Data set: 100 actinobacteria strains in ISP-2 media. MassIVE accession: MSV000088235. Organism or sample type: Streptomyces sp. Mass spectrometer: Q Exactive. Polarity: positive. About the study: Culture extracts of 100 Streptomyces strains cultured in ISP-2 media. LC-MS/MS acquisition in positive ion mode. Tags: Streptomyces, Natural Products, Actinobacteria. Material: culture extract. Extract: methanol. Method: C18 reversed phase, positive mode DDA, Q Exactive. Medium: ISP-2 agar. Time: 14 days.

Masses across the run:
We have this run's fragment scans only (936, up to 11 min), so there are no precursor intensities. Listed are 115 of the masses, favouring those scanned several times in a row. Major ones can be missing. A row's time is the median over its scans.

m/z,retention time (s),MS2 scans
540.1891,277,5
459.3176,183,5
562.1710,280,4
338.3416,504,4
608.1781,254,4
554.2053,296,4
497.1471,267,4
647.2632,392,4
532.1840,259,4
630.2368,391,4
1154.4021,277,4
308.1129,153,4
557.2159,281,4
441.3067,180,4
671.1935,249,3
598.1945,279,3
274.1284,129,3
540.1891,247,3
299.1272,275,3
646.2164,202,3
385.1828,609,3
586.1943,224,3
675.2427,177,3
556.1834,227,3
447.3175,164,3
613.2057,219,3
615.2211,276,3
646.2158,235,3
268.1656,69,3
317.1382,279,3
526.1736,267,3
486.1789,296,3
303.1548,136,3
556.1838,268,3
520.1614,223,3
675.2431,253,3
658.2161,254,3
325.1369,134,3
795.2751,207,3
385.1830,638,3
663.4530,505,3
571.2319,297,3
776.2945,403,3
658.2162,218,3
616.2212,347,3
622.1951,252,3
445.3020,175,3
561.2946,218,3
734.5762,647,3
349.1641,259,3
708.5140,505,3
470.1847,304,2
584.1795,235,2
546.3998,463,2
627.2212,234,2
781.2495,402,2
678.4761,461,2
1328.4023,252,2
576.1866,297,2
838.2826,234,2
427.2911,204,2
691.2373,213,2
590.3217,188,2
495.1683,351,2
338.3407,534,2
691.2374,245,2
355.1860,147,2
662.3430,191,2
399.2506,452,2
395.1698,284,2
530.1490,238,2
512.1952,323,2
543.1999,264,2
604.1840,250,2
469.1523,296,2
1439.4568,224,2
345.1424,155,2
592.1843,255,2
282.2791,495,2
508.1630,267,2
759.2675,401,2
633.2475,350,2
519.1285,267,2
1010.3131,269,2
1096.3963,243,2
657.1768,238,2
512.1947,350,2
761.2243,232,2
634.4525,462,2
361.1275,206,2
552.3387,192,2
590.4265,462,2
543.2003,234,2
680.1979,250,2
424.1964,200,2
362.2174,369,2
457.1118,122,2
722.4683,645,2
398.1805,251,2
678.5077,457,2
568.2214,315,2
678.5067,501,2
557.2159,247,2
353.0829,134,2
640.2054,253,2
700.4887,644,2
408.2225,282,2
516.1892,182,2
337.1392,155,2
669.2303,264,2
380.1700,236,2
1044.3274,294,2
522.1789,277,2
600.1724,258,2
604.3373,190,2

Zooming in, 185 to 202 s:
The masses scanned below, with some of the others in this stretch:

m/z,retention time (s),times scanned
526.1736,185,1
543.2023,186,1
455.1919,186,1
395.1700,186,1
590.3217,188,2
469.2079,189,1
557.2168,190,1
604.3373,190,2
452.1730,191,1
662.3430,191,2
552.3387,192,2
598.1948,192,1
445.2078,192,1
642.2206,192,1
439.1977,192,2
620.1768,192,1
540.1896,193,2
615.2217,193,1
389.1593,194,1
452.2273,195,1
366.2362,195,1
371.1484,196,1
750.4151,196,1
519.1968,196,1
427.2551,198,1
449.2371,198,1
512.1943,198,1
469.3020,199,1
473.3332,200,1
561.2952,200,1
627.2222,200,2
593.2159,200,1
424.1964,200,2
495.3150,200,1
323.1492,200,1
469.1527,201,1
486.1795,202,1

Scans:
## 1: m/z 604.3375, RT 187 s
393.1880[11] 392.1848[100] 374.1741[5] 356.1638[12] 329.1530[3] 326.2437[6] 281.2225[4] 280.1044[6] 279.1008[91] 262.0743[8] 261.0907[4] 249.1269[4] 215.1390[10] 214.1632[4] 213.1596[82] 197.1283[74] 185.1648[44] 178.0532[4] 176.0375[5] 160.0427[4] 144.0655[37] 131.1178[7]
C27H50N5O8S+; most likely C27H49N5O8S as [M+H]+. No structure assigned.
Peak assignments: m/z 392.1848 C16H30N3O6S+; m/z 374.1741 C16H28N3O5S+; m/z 356.1638 C16H26N3O4S+; m/z 326.2437 C17H32N3O3+; m/z 215.1390 C10H19N2O3+; m/z 213.1596 C11H21N2O2+; m/z 197.1283 C10H17N2O2+; m/z 185.1648 C10H21N2O+; m/z 176.0375 C6H10NO3S+; m/z 160.0427 C6H10NO2S+; m/z 144.0655 C6H10NO3+; m/z 131.1178 C6H15N2O+

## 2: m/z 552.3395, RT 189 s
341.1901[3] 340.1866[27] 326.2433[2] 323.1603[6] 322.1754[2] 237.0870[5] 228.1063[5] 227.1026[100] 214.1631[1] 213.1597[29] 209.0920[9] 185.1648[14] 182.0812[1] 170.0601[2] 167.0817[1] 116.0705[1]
Tentative composition C27H46N5O7+. This ion alone may not settle the call.
Peak assignments: m/z 340.1866 C16H26N3O5+; m/z 323.1603 C16H23N2O5+; m/z 237.0870 C11H13N2O4+; m/z 227.1026 C10H15N2O4+; m/z 213.1597 C11H21N2O2+; m/z 209.0920 C10H13N2O3+; m/z 185.1648 C10H21N2O+

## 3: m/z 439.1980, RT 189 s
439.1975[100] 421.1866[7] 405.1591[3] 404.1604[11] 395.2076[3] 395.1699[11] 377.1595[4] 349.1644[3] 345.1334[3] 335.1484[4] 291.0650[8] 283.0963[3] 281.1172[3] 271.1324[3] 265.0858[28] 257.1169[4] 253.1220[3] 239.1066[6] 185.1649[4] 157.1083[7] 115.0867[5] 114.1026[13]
C23H27N4O5+; most likely C23H26N4O5 as [M+H]+. No structure assigned.
Peak assignments: m/z 439.1975 precursor; m/z 421.1866 C23H25N4O4+ (loss of H2O); m/z 404.1604 C23H22N3O4+ (loss of H2O + NH3); m/z 395.2076 C22H27N4O3+ (loss of CO2); m/z 395.1699 C21H23N4O4+ (loss of C2H4O); m/z 377.1595 C21H21N4O3+ (loss of C2H6O2); m/z 349.1644 C20H21N4O2+ (loss of C3H6O3); m/z 291.0650 C18H11O4+; m/z 283.0963 C17H15O4+; m/z 281.1172 C18H17O3+; m/z 271.1324 C17H19O3+; m/z 265.0858 C17H13O3+; m/z 257.1169 C16H17O3+; m/z 253.1220 C17H17O2+; m/z 239.1066 C16H15O2+; m/z 157.1083 C6H13N4O+; m/z 115.0867 C5H11N2O+; m/z 114.1026 C5H12N3+
Chance of each structure for C23H26N4O5 [M+H]+: NC(N)=NCCCCNC(=O)C=Cc1ccc2c(c1)C(C(=O)O)C(c1ccc(O)cc1)O2, p=0.09; NC(N)=NCCCCNC(=O)C1c2cc(C=CC(=O)O)ccc2OC1c1ccc(O)cc1, p=0.09; N=C(N)NCCCCNC(=O)C1C(=Cc2ccc(O)cc2)C(=O)OC1c1ccc(O)cc1 (in silico), p=0.03; other, p=0.79

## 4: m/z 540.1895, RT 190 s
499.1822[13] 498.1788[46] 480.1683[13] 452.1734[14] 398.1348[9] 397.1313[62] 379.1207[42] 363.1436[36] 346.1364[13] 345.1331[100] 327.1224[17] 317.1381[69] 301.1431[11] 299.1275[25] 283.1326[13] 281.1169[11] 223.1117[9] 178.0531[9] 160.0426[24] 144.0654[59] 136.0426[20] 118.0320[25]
Tentative composition C25H34NO10S+.
Peak assignments: m/z 498.1788 C23H32NO9S+ (loss of C2H2O); m/z 480.1683 C23H30NO8S+ (loss of C2H4O2); m/z 452.1734 C22H30NO7S+ (loss of C3H4O3); m/z 397.1313 C19H25O7S+; m/z 379.1207 C19H23O6S+; m/z 327.1224 C19H19O5+; m/z 301.1431 C18H21O4+; m/z 299.1275 C18H19O4+; m/z 283.1326 C18H19O3+; m/z 281.1169 C18H17O3+; m/z 223.1117 C16H15O+; m/z 178.0531 C6H12NO3S+; m/z 160.0426 C6H10NO2S+; m/z 144.0654 C6H10NO3+; m/z 136.0426 C4H10NO2S+; m/z 118.0320 C4H8NOS+

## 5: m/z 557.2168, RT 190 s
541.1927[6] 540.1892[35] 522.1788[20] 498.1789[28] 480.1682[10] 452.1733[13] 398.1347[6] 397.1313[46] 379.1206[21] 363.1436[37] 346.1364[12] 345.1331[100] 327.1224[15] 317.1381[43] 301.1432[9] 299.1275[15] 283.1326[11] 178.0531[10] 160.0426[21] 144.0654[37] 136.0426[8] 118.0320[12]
Tentative composition C25H37N2O10S+.
Peak assignments: m/z 540.1892 C25H34NO10S+ (loss of NH3); m/z 522.1788 C25H32NO9S+ (loss of H2O + NH3); m/z 498.1789 C23H32NO9S+ (loss of C2H5NO); m/z 480.1682 C23H30NO8S+ (loss of C2H7NO2); m/z 452.1733 C22H30NO7S+; m/z 397.1313 C19H25O7S+; m/z 379.1206 C19H23O6S+; m/z 178.0531 C6H12NO3S+; m/z 160.0426 C6H10NO2S+; m/z 144.0654 C6H10NO3+; m/z 136.0426 C4H10NO2S+; m/z 118.0320 C4H8NOS+

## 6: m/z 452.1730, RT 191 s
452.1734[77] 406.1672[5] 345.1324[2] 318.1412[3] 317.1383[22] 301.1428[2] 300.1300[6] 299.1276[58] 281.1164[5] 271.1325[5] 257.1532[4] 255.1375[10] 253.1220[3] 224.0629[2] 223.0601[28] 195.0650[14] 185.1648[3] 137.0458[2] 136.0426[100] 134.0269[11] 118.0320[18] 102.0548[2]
Unknown.

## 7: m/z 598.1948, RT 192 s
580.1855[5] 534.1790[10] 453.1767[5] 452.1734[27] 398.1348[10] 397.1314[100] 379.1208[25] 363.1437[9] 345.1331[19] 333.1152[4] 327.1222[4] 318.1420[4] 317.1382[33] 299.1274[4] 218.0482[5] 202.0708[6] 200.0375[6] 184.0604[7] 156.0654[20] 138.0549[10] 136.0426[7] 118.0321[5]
Losses from the precursor: CH2O2 + H2O to 534.1790. Tentative formulas, best first: C27H36NO12S+, score 0.16.

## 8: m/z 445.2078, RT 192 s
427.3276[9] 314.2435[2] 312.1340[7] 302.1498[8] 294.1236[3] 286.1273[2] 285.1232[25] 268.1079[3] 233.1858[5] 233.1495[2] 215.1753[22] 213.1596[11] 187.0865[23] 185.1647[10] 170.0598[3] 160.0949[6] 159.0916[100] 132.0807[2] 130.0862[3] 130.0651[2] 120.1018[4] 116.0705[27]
C22H29N4O6+; most likely C22H28N4O6 as [M+H]+. No structure assigned.
Peak assignments: m/z 312.1340 C17H18N3O3+; m/z 302.1498 C16H20N3O3+; m/z 285.1232 C16H17N2O3+; m/z 215.1753 C11H23N2O2+; m/z 213.1596 C11H21N2O2+; m/z 187.0865 C11H11N2O+; m/z 185.1647 C10H21N2O+; m/z 159.0916 C10H11N2+; m/z 120.1018 C5H14NO2+; m/z 116.0705 C5H10NO2+

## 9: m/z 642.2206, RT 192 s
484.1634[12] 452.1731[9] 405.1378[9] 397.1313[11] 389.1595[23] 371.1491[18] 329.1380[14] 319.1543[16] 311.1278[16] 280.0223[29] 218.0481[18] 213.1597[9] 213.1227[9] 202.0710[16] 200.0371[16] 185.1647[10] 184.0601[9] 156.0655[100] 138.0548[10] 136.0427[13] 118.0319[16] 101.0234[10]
Tentative composition C29H40NO13S+.
Peak assignments: m/z 484.1634 C22H30NO9S+; m/z 452.1731 C22H30NO7S+; m/z 397.1313 C19H25O7S+; m/z 389.1595 C21H25O7+; m/z 371.1491 C21H23O6+; m/z 329.1380 C19H21O5+; m/z 319.1543 C18H23O5+; m/z 311.1278 C19H19O4+; m/z 218.0481 C8H12NO4S+; m/z 202.0710 C8H12NO5+; m/z 200.0371 C8H10NO3S+; m/z 184.0601 C8H10NO4+; m/z 156.0655 C7H10NO3+; m/z 138.0548 C7H8NO2+; m/z 136.0427 C4H10NO2S+; m/z 118.0319 C4H8NOS+; m/z 101.0234 C4H5O3+

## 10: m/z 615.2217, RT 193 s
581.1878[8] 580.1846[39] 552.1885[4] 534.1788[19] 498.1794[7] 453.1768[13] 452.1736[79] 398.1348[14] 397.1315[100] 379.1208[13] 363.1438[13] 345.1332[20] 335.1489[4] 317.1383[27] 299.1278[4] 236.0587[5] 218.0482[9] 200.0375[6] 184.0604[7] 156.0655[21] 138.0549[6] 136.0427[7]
Losses from the precursor: H2O + NH3 to 580.1846. Tentative formulas, best first: C27H39N2O12S+, score 0.13.

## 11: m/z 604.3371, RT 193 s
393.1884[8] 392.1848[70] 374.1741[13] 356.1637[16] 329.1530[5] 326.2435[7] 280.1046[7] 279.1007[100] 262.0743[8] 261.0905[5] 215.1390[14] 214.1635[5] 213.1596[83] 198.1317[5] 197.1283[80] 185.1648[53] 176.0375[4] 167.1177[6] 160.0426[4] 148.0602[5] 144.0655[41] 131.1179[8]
C27H50N5O8S+; most likely C27H49N5O8S as [M+H]+. No structure assigned.
Peak assignments: m/z 392.1848 C16H30N3O6S+; m/z 374.1741 C16H28N3O5S+; m/z 356.1637 C16H26N3O4S+; m/z 326.2435 C17H32N3O3+; m/z 215.1390 C10H19N2O3+; m/z 213.1596 C11H21N2O2+; m/z 197.1283 C10H17N2O2+; m/z 185.1648 C10H21N2O+; m/z 176.0375 C6H10NO3S+; m/z 167.1177 C9H15N2O+; m/z 160.0426 C6H10NO2S+; m/z 148.0602 C5H10NO4+; m/z 144.0655 C6H10NO3+; m/z 131.1179 C6H15N2O+

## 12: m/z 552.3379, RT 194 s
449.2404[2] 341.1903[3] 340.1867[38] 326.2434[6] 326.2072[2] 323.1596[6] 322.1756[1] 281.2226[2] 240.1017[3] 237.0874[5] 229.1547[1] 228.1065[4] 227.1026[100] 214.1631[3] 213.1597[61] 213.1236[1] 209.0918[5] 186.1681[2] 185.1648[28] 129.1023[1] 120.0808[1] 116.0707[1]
Tentative composition C27H46N5O7+. This ion alone may not settle the call.
Peak assignments: m/z 340.1867 C16H26N3O5+; m/z 326.2434 C17H32N3O3+; m/z 323.1596 C16H23N2O5+; m/z 237.0874 C11H13N2O4+; m/z 227.1026 C10H15N2O4+; m/z 213.1597 C11H21N2O2+; m/z 209.0918 C10H13N2O3+; m/z 185.1648 C10H21N2O+

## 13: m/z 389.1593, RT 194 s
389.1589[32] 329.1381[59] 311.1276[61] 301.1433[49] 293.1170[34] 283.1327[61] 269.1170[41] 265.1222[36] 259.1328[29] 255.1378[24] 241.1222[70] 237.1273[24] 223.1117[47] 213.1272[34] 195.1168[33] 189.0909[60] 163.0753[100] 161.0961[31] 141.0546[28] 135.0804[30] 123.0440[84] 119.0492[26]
Composition C21H25O7+; not identified further.
Peak assignments: m/z 389.1589 precursor; m/z 329.1381 C19H21O5+ (loss of C2H4O2); m/z 311.1276 C19H19O4+ (loss of C2H6O3); m/z 301.1433 C18H21O4+ (loss of C3H4O3); m/z 293.1170 C19H17O3+; m/z 283.1327 C18H19O3+; m/z 269.1170 C17H17O3+; m/z 265.1222 C18H17O2+; m/z 259.1328 C16H19O3+; m/z 255.1378 C17H19O2+; m/z 241.1222 C16H17O2+; m/z 237.1273 C17H17O+; m/z 223.1117 C16H15O+; m/z 213.1272 C15H17O+; m/z 195.1168 C15H15+; m/z 189.0909 C12H13O2+; m/z 163.0753 C10H11O2+; m/z 161.0961 C11H13O+; m/z 141.0546 C7H9O3+; m/z 135.0804 C9H11O+; m/z 123.0440 C7H7O2+; m/z 119.0492 C8H7O+

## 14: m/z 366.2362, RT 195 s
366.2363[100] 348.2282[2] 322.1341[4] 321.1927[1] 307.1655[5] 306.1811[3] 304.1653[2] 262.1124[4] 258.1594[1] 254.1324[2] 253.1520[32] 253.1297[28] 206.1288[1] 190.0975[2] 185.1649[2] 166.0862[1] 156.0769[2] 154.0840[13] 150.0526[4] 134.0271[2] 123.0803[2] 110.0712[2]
Tentative composition C17H33N3NaO4+.
Peak assignments: m/z 366.2363 precursor; m/z 253.1520 C11H22N2NaO3+; m/z 190.0975 C10H12N3O+; m/z 185.1649 C10H21N2O+; m/z 166.0862 C9H12NO2+; m/z 156.0769 C6H10N3O2+; m/z 154.0840 C6H13NNaO2+; m/z 150.0526 C6H9NNaO2+; m/z 123.0803 C8H11O+; m/z 110.0712 C5H8N3+

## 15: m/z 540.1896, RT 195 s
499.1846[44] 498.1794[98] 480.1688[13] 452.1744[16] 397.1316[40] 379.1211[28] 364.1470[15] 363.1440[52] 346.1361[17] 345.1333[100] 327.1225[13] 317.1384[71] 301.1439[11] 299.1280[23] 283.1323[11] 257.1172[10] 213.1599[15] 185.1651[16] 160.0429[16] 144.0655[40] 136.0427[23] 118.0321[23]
Tentative composition C25H34NO10S+.
Peak assignments: m/z 498.1794 C23H32NO9S+ (loss of C2H2O); m/z 480.1688 C23H30NO8S+ (loss of C2H4O2); m/z 452.1744 C22H30NO7S+ (loss of C3H4O3); m/z 397.1316 C19H25O7S+; m/z 379.1211 C19H23O6S+; m/z 327.1225 C19H19O5+; m/z 301.1439 C18H21O4+; m/z 299.1280 C18H19O4+; m/z 283.1323 C18H19O3+; m/z 257.1172 C16H17O3+; m/z 160.0429 C6H10NO2S+; m/z 144.0655 C6H10NO3+; m/z 136.0427 C4H10NO2S+; m/z 118.0321 C4H8NOS+

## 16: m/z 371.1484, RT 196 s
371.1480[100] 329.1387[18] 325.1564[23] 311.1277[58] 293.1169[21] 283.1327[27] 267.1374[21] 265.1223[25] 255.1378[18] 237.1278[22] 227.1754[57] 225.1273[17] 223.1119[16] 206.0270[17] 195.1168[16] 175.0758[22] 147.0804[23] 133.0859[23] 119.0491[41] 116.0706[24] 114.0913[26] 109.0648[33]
Tentative composition C21H23O6+.
Peak assignments: m/z 371.1480 precursor; m/z 329.1387 C19H21O5+ (loss of C2H2O); m/z 311.1277 C19H19O4+ (loss of C2H4O2); m/z 293.1169 C19H17O3+ (loss of C2H6O3); m/z 283.1327 C18H19O3+ (loss of C3H4O3); m/z 267.1374 C18H19O2+; m/z 265.1223 C18H17O2+; m/z 255.1378 C17H19O2+; m/z 237.1278 C17H17O+; m/z 225.1273 C16H17O+; m/z 223.1119 C16H15O+; m/z 195.1168 C15H15+; m/z 175.0758 C11H11O2+; m/z 147.0804 C10H11O+; m/z 119.0491 C8H7O+; m/z 109.0648 C7H9O+

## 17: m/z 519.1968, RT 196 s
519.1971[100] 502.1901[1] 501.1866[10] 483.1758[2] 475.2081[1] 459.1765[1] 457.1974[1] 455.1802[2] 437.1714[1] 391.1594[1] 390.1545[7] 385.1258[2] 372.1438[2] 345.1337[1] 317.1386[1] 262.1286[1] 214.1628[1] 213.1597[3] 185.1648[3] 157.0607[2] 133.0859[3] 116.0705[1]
Losses from the precursor: H2O to 501.1866, 2 H2O to 483.1758, CH2O2 + H2O to 455.1802, C5H7NO3 to 390.1545. Tentative formulas, best first: C25H31N2O10+, score 0.69. Under C25H31N2O10+: peaks explained: 501.1866 C25H29N2O9+, 483.1758 C25H27N2O8+, 475.2081 C24H31N2O8+, 459.1765 C23H27N2O8+, 457.1974 C24H29N2O7+, 455.1802 C24H27N2O7+, 437.1714 C24H25N2O6+, 390.1545 C20H24NO7+, 385.1258 C16H21N2O9+, 372.1438 C20H22NO6+, 262.1286 C11H20NO6+, 213.1597 C11H21N2O2+, 185.1648 C10H21N2O+, 157.0607 C6H9N2O3+, 133.0859 C6H13O3+, 116.0705 C5H10NO2+.

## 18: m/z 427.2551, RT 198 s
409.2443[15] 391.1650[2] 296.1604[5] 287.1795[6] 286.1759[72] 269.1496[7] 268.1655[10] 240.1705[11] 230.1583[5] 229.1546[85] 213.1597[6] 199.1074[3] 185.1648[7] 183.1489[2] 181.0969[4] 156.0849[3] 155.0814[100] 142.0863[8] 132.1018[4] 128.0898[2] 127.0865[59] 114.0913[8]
C20H35N4O6+; most likely C20H34N4O6 as [M+H]+. No structure assigned.
Peak assignments: m/z 409.2443 C20H33N4O5+ (loss of H2O); m/z 296.1604 C14H22N3O4+; m/z 286.1759 C13H24N3O4+; m/z 269.1496 C13H21N2O4+; m/z 268.1655 C13H22N3O3+; m/z 240.1705 C12H22N3O2+; m/z 229.1546 C11H21N2O3+; m/z 213.1597 C11H21N2O2+; m/z 185.1648 C10H21N2O+; m/z 155.0814 C7H11N2O2+; m/z 142.0863 C7H12NO2+; m/z 127.0865 C6H11N2O+; m/z 114.0913 C6H12NO+
Chance of each structure for C20H34N4O6 [M+H]+: CC(C)CC(NC(=O)C(NC(=O)C1CCCN1)C(C)O)C(=O)N1CCCC1C(=O)O, p=0.11; other, p=0.89

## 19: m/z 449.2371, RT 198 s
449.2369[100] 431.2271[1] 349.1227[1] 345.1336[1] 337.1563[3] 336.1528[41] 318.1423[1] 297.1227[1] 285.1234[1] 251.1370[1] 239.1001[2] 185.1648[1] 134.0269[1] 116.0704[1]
Appears at about the same time as scan 18, and the two masses fit one molecule, C20H34N4O6, as [M+H]+ there and [M+Na]+ here. The ion is then C20H34N4NaO6+.
Peak assignments: m/z 449.2369 precursor; m/z 336.1528 C14H23N3NaO5+; m/z 239.1001 C9H16N2NaO4+

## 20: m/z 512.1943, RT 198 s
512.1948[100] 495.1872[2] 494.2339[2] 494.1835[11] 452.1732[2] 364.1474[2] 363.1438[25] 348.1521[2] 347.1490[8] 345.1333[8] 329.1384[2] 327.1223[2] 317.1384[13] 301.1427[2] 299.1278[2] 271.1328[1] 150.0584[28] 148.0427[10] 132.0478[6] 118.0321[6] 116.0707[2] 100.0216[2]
Losses from the precursor: H2O to 494.1835. Tentative formulas, best first: C24H34NO9S+, score 0.84. Under C24H34NO9S+: peaks explained: 494.1835 C24H32NO8S+, 452.1732 C22H30NO7S+, 347.1490 C19H23O6+, 329.1384 C19H21O5+, 327.1223 C19H19O5+, 301.1427 C18H21O4+, 299.1278 C18H19O4+, 271.1328 C17H19O3+, 150.0584 C5H12NO2S+, 148.0427 C5H10NO2S+, 132.0478 C5H10NOS+, 118.0321 C4H8NOS+, 116.0707 C5H10NO2+, 100.0216 C4H6NS+.

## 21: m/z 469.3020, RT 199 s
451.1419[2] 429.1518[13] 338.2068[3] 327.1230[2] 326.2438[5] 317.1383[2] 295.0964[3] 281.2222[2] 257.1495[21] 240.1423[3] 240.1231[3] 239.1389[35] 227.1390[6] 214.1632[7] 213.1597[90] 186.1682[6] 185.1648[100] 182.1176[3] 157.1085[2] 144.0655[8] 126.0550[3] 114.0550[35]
Tentative composition C23H41N4O6+.
Peak assignments: m/z 326.2438 C17H32N3O3+; m/z 257.1495 C12H21N2O4+; m/z 239.1389 C12H19N2O3+; m/z 227.1390 C11H19N2O3+; m/z 213.1597 C11H21N2O2+; m/z 185.1648 C10H21N2O+; m/z 144.0655 C6H10NO3+; m/z 114.0550 C5H8NO2+

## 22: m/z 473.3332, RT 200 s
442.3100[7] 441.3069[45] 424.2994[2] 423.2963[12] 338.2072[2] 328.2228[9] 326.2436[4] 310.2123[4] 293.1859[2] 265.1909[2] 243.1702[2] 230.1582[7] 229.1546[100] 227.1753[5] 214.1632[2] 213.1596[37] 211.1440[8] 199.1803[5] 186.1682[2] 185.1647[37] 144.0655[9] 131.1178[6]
Tentative composition C23H45N4O6+.
Peak assignments: m/z 441.3069 C22H41N4O5+ (loss of CH4O); m/z 423.2963 C22H39N4O4+; m/z 328.2228 C16H30N3O4+; m/z 310.2123 C16H28N3O3+; m/z 229.1546 C11H21N2O3+; m/z 227.1753 C12H23N2O2+; m/z 213.1596 C11H21N2O2+; m/z 211.1440 C11H19N2O2+; m/z 199.1803 C11H23N2O+; m/z 185.1647 C10H21N2O+; m/z 144.0655 C6H10NO3+; m/z 131.1178 C6H15N2O+

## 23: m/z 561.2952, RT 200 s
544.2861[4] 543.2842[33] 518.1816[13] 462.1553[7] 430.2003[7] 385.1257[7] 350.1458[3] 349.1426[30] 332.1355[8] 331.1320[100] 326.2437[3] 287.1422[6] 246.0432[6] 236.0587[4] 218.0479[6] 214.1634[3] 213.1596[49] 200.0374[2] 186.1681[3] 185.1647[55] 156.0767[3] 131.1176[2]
Losses from the precursor: H2O to 543.2842. Tentative formulas, best first: C33H41N2O6+, score 0.69. Top candidate: [M+H]+ of C33H40N2O6. Under C33H41N2O6+: peaks explained: 543.2842 C33H39N2O5+, 430.2003 C27H28NO4+, 349.1426 C22H21O4+, 331.1320 C22H19O3+, 287.1422 C21H19O+, 213.1596 C11H21N2O2+, 185.1647 C10H21N2O+.

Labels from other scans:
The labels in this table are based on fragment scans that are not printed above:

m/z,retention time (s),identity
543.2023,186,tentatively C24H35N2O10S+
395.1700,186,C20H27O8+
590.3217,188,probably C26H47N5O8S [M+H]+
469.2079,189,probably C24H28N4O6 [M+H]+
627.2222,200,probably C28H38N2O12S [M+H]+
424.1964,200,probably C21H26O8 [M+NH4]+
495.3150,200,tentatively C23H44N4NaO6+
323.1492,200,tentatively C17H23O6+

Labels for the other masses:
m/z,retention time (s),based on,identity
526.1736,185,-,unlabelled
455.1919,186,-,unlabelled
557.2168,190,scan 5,tentatively C25H37N2O10S+
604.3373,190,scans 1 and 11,probably C27H49N5O8S [M+H]+
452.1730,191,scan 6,unlabelled
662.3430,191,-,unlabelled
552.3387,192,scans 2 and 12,tentatively C27H46N5O7+
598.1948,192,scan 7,unlabelled
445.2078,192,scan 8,probably C22H28N4O6 [M+H]+
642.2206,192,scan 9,tentatively C29H40NO13S+
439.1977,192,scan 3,probably C23H26N4O5 [M+H]+
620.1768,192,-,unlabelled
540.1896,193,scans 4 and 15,tentatively C25H34NO10S+
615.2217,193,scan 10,unlabelled
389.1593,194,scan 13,C21H25O7+
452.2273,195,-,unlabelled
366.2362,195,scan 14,tentatively C17H33N3NaO4+
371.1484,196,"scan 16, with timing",probably [M+H-2H2O]+ of the molecule that gives 424.1964 (C21H26O8)
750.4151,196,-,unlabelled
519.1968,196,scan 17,unlabelled
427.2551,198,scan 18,probably C20H34N4O6 [M+H]+
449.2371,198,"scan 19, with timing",probably [M+Na]+ of the molecule that gives 427.2551 (C20H34N4O6)
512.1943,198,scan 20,unlabelled
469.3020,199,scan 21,tentatively C23H41N4O6+
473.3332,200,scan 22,tentatively C23H45N4O6+
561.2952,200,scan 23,unlabelled
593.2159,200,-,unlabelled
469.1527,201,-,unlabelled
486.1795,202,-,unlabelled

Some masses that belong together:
- At 198 s, 2 masses probably come from one molecule, C20H34N4O6: 427.2551 [M+H]+ and 449.2371 [M+Na]+.
- At 200 s, 2 masses probably come from one molecule, C21H26O8: 424.1964 [M+NH4]+ and 371.1484 [M+H-2H2O]+.